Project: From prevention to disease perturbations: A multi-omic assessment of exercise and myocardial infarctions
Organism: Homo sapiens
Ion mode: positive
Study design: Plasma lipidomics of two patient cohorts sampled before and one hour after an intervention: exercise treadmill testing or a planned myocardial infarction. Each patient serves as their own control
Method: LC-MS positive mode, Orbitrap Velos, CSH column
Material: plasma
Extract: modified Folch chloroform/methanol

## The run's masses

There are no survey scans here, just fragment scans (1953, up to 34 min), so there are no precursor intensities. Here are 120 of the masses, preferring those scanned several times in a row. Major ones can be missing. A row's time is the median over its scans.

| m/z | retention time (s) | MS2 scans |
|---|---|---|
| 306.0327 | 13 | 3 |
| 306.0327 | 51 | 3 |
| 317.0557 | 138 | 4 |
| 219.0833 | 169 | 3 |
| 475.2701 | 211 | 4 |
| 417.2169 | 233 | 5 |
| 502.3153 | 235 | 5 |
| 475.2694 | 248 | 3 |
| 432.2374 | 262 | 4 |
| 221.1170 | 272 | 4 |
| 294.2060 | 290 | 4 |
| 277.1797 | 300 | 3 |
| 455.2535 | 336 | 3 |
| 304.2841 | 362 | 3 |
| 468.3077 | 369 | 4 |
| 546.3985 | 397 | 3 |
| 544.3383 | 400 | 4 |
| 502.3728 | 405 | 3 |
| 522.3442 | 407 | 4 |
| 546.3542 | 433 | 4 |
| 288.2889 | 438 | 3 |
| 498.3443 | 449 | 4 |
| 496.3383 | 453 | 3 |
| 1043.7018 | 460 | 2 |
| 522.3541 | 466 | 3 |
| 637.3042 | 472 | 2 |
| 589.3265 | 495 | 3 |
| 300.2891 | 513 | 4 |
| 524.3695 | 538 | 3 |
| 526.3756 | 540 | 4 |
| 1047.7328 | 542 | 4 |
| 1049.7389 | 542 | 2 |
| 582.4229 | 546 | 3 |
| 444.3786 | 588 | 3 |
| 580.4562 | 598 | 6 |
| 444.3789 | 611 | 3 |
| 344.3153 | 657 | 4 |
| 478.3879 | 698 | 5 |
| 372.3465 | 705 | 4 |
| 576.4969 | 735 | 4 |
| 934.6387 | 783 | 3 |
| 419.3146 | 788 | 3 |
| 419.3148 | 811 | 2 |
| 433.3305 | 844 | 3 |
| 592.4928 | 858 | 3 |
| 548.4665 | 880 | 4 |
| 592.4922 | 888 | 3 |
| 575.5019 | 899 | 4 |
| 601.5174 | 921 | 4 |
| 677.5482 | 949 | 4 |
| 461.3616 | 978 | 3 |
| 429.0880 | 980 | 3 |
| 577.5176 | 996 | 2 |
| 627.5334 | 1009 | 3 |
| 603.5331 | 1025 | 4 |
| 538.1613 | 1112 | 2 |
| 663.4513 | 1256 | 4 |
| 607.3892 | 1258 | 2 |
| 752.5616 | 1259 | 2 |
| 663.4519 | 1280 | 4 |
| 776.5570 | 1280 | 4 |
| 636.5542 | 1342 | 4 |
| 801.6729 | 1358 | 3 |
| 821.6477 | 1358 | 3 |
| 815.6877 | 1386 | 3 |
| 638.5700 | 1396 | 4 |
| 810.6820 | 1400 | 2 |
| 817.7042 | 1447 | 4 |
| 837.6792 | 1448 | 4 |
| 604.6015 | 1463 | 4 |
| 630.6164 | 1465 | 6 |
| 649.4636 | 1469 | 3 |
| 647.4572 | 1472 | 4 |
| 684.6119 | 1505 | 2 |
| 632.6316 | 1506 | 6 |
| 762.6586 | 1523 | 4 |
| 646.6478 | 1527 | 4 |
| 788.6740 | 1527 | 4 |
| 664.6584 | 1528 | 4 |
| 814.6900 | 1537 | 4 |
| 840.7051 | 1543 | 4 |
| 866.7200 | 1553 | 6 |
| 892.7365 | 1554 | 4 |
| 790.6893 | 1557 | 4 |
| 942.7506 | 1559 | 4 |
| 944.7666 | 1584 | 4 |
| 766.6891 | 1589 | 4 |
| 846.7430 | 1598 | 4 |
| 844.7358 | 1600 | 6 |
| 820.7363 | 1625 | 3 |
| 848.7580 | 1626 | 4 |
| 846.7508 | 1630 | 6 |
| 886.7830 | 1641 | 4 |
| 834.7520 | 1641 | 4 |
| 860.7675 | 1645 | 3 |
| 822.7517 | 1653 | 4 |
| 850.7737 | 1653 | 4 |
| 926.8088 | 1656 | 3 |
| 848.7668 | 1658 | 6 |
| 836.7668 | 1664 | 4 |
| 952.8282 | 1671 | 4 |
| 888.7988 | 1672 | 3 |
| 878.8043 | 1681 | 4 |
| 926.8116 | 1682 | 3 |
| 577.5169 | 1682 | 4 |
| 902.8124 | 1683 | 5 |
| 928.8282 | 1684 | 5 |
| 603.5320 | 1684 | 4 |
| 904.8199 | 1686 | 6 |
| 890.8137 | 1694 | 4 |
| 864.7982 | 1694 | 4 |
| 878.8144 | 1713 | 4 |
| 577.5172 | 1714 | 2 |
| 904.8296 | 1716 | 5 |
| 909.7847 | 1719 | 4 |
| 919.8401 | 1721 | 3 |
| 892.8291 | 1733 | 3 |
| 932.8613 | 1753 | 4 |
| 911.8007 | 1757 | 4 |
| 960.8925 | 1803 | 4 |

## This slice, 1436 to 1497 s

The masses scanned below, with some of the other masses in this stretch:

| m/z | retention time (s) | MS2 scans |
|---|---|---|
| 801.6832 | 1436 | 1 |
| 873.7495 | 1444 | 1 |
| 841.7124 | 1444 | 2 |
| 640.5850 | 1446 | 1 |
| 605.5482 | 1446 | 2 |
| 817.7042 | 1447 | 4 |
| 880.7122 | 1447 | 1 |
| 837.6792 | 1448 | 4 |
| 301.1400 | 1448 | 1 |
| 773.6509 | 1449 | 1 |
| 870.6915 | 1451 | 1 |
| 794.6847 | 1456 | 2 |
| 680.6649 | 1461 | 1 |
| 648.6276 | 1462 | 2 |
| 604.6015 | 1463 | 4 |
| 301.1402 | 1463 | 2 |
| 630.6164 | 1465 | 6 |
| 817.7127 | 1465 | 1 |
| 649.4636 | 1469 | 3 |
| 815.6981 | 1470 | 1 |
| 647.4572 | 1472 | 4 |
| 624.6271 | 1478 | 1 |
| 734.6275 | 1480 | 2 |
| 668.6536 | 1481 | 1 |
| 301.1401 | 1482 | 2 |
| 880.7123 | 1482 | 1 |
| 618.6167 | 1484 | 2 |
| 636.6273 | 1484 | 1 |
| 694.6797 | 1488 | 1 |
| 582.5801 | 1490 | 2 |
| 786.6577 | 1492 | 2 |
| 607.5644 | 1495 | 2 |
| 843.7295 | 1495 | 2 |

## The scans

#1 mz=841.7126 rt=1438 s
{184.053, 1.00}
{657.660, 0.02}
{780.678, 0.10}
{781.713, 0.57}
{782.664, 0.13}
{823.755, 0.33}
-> Probably SM 44:2;O2, C49H97N2O6P, as [M+H]+. A better scan would help confirm this.

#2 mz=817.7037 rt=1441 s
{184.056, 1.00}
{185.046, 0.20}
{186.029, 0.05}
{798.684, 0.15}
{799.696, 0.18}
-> Ion formula probably C47H96N2O6P+. What was isolated is the M+2 isotope of that ion.

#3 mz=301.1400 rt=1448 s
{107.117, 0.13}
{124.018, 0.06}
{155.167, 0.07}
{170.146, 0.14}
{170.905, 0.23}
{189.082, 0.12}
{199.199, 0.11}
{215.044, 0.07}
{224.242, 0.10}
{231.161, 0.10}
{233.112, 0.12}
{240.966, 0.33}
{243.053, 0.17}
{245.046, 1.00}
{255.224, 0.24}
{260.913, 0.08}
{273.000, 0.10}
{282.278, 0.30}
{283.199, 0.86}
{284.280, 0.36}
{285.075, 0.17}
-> Ion formula probably C16H22NaO4+. A better scan would help confirm this.

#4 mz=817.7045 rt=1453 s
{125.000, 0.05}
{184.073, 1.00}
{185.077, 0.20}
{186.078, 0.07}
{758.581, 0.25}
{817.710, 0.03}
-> Ion formula probably C47H96N2O6P+. What was isolated is the M+2 isotope of that ion.

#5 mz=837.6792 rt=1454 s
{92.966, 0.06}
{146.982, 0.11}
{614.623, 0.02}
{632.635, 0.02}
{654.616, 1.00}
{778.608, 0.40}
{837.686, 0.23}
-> Probably SM 42:1;O2, C47H95N2O6P, as [M+Na]+.
Annotated peaks:
  837.686 C47H95N2NaO6P+ (precursor)
  778.608 C44H86NNaO6P+ (loss of C3H9N)
  146.982 C2H5NaO4P+

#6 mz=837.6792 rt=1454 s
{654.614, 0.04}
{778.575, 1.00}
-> Ion formula C47H95N2NaO6P+; adduct and structure open. A better scan would help confirm this. Some main peaks are unassigned, so the spectrum may be mixed.

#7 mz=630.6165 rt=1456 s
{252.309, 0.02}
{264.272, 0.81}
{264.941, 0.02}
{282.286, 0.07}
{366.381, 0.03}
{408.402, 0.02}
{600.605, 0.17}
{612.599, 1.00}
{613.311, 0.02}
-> Ion formula probably C42H80NO2+. A better scan would help confirm this.

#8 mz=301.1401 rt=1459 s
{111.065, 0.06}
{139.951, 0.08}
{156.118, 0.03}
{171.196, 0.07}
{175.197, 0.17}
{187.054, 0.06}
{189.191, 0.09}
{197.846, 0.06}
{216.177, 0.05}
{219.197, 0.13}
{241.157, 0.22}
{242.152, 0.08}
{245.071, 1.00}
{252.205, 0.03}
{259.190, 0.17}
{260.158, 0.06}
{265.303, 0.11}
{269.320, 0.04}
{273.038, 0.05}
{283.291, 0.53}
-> Ion formula probably C16H22NaO4+. A better scan would help confirm this.

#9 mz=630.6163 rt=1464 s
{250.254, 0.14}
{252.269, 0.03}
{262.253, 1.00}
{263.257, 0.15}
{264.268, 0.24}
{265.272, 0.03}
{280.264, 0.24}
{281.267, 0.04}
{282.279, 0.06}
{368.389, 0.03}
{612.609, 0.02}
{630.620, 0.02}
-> Ion formula C42H80NO2+; adduct and structure open.
Annotated peaks:
  630.620 C42H80NO2+ (precursor)
  282.279 C18H36NO+
  280.264 C18H34NO+
  264.268 C18H34N+
  262.253 C18H32N+
  250.254 C17H32N+

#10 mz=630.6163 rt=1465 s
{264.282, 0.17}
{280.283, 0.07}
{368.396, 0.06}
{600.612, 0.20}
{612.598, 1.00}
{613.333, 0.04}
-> Ion formula probably C42H80NO2+. A better scan would help confirm this.

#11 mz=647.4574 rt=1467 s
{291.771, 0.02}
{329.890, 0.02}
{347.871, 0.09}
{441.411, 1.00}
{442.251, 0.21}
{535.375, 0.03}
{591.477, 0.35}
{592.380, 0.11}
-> Ion formula C42H64O3P+; adduct and structure open. A better scan would help confirm this.

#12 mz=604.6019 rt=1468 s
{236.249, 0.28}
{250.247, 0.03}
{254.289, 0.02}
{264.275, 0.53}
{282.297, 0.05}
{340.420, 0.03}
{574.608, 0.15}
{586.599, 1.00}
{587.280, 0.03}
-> Ion formula C40H78NO2+; adduct and structure open. A better scan would help confirm this.

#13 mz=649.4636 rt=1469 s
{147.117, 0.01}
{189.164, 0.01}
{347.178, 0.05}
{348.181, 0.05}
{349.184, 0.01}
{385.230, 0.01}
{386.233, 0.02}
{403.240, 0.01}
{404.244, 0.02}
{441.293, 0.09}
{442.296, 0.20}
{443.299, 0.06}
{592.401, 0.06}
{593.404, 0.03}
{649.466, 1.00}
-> Ion formula probably C42H64O3P+. What was isolated is the M+2 isotope of that ion.

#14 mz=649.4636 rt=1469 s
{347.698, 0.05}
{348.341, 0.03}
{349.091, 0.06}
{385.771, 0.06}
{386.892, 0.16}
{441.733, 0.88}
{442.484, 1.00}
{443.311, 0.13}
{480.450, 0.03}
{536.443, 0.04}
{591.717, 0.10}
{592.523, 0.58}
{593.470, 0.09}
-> Ion formula C42H64O3P+; adduct and structure open. What was isolated is the M+2 isotope of that ion.

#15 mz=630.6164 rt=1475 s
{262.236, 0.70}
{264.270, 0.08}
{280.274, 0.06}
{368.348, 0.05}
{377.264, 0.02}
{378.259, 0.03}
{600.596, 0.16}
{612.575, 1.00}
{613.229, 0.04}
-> Ion formula C42H80NO2+; adduct and structure open. A better scan would help confirm this. Some main peaks are unassigned, so the spectrum may be mixed.

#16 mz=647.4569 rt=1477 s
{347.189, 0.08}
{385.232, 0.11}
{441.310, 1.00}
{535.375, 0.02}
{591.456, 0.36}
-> Ion formula C42H64O3P+; adduct and structure open. A better scan would help confirm this. Some main peaks are unassigned, so the spectrum may be mixed.

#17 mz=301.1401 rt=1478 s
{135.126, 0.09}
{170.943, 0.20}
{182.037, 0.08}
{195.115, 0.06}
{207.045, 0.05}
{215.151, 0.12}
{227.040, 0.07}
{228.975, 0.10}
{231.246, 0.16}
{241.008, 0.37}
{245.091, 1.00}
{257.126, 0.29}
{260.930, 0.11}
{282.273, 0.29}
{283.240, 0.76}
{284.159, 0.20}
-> Ion formula probably C16H22NaO4+. A better scan would help confirm this.

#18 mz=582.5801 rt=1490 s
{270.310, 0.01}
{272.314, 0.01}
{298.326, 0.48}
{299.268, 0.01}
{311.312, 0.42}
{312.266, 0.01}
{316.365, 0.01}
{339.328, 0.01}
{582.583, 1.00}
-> Ion formula C37H76NO3+; adduct and structure open. A better scan would help confirm this.

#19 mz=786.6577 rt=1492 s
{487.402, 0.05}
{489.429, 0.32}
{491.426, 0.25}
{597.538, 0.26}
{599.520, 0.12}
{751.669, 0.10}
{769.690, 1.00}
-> Ion formula C49H88NO6+; adduct and structure open. A better scan would help confirm this. Some main peaks are unassigned, so the spectrum may be mixed.

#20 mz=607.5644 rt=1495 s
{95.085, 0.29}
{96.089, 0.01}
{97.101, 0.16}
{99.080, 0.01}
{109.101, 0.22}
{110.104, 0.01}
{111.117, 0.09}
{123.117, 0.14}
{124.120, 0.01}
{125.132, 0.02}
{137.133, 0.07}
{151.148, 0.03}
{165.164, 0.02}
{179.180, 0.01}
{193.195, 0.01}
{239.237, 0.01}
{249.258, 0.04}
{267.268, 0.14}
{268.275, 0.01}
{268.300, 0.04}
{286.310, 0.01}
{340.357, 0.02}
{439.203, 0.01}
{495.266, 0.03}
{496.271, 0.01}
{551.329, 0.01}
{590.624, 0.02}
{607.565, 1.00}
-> Ion formula C39H75O4+; adduct and structure open. Class: Glycerolipids.
Annotated peaks:
  607.565 C39H75O4+ (precursor)
  267.268 C18H35O+
  249.258 C18H33+
  193.195 C14H25+
  165.164 C12H21+
  151.148 C11H19+
  137.133 C10H17+
  125.132 C9H17+
  123.117 C9H15+
  111.117 C8H15+
  109.101 C8H13+
  97.101 C7H13+
  95.085 C7H11+

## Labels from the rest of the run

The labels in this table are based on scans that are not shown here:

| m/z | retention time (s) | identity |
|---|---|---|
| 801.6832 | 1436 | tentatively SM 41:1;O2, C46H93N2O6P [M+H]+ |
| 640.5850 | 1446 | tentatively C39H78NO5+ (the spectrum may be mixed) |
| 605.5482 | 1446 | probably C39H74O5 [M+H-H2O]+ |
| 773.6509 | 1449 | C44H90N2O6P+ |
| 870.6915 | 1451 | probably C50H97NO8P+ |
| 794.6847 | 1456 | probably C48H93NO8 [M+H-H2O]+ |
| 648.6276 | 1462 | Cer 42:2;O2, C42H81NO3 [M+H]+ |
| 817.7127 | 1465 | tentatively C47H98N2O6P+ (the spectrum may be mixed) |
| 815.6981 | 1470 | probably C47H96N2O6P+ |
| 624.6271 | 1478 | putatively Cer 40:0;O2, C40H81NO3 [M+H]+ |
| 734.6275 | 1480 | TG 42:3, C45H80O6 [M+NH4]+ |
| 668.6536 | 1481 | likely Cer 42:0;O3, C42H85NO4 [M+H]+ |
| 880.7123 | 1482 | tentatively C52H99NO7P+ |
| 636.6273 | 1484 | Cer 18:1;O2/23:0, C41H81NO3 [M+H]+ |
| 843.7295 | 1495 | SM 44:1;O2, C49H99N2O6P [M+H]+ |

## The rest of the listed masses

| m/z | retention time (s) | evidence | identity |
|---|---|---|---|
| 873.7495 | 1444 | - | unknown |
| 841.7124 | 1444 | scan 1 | likely SM 44:2;O2, C49H97N2O6P [M+H]+ |
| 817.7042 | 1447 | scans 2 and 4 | perhaps an isotope peak of C47H96N2O6P+ |
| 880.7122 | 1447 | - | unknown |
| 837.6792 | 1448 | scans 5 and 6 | likely SM 42:1;O2, C47H95N2O6P [M+Na]+ |
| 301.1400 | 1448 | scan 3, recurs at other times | tentatively C16H22NaO4+ (perhaps background, or a peak's tail) |
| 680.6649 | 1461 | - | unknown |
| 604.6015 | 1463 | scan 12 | probably C40H78NO2+ |
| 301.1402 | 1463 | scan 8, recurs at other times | tentatively C16H22NaO4+ (perhaps background, or a peak's tail) |
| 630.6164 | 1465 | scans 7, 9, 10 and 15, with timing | probably [M+H-H2O]+ of the molecule that gives 648.6276 (Cer 42:2;O2) |
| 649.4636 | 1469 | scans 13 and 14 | perhaps an isotope peak of C42H64O3P+ |
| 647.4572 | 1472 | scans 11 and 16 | probably C42H64O3P+ |
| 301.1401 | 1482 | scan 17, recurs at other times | tentatively C16H22NaO4+ (perhaps background, or a peak's tail) |
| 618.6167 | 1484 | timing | probably [M+H-H2O]+ of the molecule that gives 636.6273 (Cer 18:1;O2/23:0) |
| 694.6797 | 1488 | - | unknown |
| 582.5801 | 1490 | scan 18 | probably C37H76NO3+ |
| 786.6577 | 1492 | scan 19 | probably C49H88NO6+ (the spectrum may be mixed) |
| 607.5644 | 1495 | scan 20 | C39H75O4+ |

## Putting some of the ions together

- At 1462 s, 2 masses probably come from one molecule, Cer 42:2;O2 (C42H81NO3): 648.6276 [M+H]+ and 630.6164 [M+H-H2O]+.
- At 1484 s, 2 masses probably come from one molecule, Cer 18:1;O2/23:0 (C41H81NO3): 636.6273 [M+H]+ and 618.6167 [M+H-H2O]+.